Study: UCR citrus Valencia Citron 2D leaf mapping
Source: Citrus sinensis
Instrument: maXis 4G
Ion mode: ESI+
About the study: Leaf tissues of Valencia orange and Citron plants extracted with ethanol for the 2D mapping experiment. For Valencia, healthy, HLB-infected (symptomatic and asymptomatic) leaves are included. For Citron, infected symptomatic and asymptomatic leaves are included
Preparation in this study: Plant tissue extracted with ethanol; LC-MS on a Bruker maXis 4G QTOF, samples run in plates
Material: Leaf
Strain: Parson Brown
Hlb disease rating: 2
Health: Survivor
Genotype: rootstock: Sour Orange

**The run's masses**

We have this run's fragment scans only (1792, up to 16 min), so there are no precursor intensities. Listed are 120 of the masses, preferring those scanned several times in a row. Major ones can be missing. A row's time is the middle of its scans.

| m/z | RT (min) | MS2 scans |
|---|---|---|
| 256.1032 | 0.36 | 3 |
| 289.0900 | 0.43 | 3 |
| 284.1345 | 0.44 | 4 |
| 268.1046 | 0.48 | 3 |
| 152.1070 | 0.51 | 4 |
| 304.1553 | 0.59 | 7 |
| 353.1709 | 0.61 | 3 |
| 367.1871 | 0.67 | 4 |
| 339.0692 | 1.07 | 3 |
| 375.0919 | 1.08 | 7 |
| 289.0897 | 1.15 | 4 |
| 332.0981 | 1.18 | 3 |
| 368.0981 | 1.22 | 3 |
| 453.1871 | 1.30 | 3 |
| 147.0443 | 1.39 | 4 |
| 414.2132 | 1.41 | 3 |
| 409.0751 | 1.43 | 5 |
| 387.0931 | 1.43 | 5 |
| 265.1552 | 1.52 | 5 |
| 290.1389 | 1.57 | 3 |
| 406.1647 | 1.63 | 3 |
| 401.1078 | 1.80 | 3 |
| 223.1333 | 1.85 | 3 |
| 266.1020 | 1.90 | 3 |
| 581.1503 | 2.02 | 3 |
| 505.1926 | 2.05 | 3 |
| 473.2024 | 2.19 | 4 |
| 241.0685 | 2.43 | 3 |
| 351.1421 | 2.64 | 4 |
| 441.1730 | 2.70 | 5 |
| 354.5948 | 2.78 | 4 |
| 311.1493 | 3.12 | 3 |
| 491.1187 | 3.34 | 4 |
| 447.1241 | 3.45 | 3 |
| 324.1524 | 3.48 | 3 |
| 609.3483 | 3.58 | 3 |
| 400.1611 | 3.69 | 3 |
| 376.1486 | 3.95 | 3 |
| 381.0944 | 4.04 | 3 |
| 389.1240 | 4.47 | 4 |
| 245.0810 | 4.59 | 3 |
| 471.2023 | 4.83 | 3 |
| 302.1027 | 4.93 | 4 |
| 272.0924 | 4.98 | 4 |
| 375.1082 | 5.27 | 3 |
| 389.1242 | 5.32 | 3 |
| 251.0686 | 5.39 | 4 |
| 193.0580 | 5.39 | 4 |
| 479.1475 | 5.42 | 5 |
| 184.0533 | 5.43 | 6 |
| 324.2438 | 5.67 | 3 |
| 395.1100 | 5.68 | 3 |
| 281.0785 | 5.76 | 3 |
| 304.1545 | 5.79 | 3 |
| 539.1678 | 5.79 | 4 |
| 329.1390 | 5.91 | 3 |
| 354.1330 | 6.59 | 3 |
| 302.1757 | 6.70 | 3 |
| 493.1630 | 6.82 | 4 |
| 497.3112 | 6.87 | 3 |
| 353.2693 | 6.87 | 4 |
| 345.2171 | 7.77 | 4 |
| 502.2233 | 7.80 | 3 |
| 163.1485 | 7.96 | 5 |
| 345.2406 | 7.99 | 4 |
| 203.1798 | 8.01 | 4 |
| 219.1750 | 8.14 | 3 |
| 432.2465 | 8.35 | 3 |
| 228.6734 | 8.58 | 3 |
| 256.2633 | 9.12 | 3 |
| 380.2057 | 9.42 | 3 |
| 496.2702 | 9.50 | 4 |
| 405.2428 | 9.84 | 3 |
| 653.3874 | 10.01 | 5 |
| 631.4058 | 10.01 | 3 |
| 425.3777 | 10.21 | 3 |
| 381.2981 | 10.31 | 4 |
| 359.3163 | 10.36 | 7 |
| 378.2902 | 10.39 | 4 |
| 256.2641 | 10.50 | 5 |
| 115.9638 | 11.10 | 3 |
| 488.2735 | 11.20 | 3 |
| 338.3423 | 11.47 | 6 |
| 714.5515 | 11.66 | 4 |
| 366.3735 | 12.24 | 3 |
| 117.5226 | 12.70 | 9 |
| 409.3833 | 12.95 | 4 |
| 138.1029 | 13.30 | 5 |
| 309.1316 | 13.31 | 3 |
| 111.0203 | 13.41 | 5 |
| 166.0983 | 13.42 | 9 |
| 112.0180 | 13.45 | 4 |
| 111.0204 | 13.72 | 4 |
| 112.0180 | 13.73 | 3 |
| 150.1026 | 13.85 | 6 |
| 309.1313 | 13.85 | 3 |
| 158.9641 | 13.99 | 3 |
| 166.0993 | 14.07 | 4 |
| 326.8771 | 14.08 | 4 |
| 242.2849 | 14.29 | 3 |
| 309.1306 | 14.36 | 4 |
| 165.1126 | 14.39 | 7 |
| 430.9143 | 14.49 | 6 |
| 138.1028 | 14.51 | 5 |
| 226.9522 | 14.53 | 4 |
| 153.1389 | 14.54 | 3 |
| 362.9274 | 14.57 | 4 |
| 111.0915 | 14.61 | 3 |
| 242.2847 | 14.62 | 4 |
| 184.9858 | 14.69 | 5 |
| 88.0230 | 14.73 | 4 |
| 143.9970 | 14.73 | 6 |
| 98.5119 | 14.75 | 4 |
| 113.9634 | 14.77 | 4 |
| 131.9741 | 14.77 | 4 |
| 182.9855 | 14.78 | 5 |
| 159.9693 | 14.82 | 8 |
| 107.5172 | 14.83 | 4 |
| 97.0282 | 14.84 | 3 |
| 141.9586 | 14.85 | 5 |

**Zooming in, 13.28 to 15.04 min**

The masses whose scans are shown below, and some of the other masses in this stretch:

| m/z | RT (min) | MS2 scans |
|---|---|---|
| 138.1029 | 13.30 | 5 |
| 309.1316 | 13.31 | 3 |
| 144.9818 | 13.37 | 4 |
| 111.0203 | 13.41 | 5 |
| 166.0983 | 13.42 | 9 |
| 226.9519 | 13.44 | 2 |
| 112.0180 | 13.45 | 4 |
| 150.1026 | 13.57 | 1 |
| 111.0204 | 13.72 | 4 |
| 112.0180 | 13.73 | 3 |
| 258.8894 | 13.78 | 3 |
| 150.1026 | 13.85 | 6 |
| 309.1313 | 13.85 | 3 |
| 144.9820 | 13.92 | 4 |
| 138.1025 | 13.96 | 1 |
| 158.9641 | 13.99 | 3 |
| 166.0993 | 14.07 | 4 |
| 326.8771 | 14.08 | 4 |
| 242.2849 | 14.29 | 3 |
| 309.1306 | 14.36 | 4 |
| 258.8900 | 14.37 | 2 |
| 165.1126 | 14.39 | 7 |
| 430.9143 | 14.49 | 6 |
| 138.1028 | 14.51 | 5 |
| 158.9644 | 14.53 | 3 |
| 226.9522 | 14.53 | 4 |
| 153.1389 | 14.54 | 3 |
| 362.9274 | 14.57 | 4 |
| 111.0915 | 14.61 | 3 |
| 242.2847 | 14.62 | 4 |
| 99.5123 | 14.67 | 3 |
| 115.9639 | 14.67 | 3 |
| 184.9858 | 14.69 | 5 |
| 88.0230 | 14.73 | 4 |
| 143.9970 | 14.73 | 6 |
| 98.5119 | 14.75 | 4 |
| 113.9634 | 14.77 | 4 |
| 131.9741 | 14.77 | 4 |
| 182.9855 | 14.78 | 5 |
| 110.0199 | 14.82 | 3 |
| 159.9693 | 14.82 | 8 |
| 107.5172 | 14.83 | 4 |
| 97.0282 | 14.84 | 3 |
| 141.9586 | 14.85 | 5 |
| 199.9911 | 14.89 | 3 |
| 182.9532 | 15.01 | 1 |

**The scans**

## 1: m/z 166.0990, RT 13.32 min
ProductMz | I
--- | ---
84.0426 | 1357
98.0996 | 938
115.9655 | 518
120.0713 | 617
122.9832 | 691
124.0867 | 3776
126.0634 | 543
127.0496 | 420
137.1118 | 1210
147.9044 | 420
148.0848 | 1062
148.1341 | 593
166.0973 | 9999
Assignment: Ion formula probably C8H12N3O+. This scan alone may not settle the call.

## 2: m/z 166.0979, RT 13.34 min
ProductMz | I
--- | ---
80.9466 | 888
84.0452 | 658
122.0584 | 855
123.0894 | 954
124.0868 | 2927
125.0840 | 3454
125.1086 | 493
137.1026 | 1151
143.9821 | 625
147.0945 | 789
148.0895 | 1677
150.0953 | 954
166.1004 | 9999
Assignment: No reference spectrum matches. No formula scored well. Neutral losses: C2H2O to 124.0868. Small ions: 84.0452 C4H6NO+.

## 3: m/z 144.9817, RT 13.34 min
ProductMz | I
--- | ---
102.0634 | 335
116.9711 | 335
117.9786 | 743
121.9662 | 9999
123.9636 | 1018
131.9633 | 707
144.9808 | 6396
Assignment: Reads as inorganic or metal-containing ion.

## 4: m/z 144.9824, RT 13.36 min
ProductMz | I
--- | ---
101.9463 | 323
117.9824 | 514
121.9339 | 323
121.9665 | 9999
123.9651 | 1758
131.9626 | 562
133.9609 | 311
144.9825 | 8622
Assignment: Reads as inorganic or metal-containing ion.

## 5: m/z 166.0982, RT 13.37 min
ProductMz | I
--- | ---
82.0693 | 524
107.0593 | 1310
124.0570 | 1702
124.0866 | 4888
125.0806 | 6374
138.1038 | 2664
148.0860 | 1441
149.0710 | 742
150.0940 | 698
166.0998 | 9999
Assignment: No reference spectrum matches. No formula scored well. Neutral losses: NH3 to 149.0710, CO to 138.1038, C2H2O to 124.0866.

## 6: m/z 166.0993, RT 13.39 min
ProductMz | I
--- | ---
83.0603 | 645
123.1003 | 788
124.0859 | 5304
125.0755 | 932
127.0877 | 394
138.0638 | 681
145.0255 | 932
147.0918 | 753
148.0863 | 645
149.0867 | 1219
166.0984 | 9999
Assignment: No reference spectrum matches. No formula scored well. Small ions: 83.0603 C4H7N2+.

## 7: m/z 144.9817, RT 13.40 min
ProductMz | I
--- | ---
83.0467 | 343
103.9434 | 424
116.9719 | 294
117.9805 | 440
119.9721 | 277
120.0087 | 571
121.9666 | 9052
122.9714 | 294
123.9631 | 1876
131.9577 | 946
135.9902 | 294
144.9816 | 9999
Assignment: Reads as inorganic or metal-containing ion.

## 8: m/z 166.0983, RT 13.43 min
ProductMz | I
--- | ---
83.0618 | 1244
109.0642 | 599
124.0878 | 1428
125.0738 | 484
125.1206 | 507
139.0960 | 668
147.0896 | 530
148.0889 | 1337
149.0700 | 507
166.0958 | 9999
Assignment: Ion formula probably C8H12N3O+. This scan alone may not settle the call.

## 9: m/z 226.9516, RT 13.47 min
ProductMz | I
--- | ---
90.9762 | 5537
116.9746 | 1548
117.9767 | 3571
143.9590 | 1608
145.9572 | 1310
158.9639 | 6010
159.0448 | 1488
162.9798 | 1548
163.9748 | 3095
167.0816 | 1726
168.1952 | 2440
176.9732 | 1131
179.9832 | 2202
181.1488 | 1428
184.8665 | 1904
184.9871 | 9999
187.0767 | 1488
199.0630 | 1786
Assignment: Reads as salt cluster ion. This scan alone may not settle the call.

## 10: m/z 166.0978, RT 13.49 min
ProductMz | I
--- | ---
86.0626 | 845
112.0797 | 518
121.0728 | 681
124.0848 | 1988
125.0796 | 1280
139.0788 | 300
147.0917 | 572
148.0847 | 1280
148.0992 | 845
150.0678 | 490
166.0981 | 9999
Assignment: Composition C8H12N3O+; not identified further. This scan alone may not settle the call.

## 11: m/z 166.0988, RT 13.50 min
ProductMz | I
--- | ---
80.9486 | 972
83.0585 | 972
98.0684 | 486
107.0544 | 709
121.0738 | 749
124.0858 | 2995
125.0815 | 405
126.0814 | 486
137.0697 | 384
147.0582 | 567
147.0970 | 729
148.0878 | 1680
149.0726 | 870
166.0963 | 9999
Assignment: Ion formula probably C8H12N3O+. This scan alone may not settle the call.

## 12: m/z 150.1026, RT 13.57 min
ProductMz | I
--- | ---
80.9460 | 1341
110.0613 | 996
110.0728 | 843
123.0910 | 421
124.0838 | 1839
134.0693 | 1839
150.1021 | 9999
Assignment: Composition C8H12N3+; not identified further. This scan alone may not settle the call.

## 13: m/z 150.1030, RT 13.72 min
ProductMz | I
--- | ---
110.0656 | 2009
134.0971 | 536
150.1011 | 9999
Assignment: Ion formula probably C8H12N3+. This scan alone may not settle the call.

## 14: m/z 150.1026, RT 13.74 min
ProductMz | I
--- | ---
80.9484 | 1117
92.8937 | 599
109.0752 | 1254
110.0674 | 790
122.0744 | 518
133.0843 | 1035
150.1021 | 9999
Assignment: Ion formula probably C8H12N3+.

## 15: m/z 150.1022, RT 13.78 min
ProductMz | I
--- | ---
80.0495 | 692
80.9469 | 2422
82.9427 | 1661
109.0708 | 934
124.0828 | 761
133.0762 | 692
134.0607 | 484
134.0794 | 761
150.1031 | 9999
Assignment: Composition C8H12N3+; not identified further. This scan alone may not settle the call.

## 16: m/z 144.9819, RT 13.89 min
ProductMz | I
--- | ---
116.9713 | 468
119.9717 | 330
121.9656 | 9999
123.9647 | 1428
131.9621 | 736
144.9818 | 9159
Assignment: Reads as inorganic or metal-containing ion.

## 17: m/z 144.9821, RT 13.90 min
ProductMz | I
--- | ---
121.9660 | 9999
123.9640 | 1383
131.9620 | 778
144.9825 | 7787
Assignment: Reads as inorganic or metal-containing ion.

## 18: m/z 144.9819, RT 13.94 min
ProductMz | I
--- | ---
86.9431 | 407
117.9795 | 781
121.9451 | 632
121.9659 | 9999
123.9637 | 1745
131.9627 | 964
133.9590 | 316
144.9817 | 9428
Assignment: Reads as inorganic or metal-containing ion.

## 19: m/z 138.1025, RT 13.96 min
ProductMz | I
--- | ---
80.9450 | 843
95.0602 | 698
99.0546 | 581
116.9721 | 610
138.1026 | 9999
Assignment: Likely formula C7H11N3 ([M+H]+, ion C7H12N3+).

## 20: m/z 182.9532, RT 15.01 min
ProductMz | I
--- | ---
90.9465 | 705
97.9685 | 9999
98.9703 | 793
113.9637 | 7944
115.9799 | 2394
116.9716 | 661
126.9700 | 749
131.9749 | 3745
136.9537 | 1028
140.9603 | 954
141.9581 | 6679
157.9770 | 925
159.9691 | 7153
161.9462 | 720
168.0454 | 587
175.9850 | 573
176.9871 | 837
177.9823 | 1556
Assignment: Reads as inorganic or metal-containing ion.

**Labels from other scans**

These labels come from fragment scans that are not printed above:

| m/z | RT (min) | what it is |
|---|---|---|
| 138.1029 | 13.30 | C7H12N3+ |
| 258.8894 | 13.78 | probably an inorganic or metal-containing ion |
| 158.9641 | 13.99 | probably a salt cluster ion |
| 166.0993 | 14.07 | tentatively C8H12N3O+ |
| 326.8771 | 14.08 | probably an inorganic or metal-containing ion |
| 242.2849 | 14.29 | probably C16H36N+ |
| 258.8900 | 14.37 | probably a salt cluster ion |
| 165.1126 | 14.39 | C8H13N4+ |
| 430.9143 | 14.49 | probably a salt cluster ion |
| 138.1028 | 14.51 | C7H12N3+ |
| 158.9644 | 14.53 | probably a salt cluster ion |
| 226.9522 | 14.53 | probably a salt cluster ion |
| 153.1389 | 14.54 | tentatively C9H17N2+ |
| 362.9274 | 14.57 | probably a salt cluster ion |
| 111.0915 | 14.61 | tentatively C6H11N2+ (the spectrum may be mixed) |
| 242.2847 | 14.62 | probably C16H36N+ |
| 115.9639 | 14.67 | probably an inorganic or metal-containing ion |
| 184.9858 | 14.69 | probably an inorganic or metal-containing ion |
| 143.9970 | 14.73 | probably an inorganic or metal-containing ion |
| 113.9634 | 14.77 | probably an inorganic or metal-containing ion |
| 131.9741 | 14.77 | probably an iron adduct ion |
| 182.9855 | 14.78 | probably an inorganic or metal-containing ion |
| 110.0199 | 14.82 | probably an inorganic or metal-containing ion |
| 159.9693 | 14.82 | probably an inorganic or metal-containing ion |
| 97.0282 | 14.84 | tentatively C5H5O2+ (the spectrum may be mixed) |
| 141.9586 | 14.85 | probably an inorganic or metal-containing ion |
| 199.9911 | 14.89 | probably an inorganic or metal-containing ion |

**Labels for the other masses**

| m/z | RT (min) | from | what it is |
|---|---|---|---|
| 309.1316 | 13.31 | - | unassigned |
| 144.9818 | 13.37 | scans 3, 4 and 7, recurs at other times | probably an inorganic or metal-containing ion (perhaps background, or a peak's tail) |
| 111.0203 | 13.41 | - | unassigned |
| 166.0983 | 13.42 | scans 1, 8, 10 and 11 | tentatively C8H12N3O+ |
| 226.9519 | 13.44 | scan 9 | probably a salt cluster ion |
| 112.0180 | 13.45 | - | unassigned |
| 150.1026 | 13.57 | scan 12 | probably C8H12N3+ |
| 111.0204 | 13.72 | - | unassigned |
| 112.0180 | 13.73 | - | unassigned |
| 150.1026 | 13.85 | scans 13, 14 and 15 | tentatively C8H12N3+ |
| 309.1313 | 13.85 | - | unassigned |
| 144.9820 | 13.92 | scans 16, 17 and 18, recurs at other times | probably an inorganic or metal-containing ion (perhaps background, or a peak's tail) |
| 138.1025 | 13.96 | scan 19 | probably C7H11N3 [M+H]+ |
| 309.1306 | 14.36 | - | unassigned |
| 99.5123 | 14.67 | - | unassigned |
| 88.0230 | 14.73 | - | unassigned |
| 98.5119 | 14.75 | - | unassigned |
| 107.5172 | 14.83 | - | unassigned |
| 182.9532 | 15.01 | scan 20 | probably an inorganic or metal-containing ion |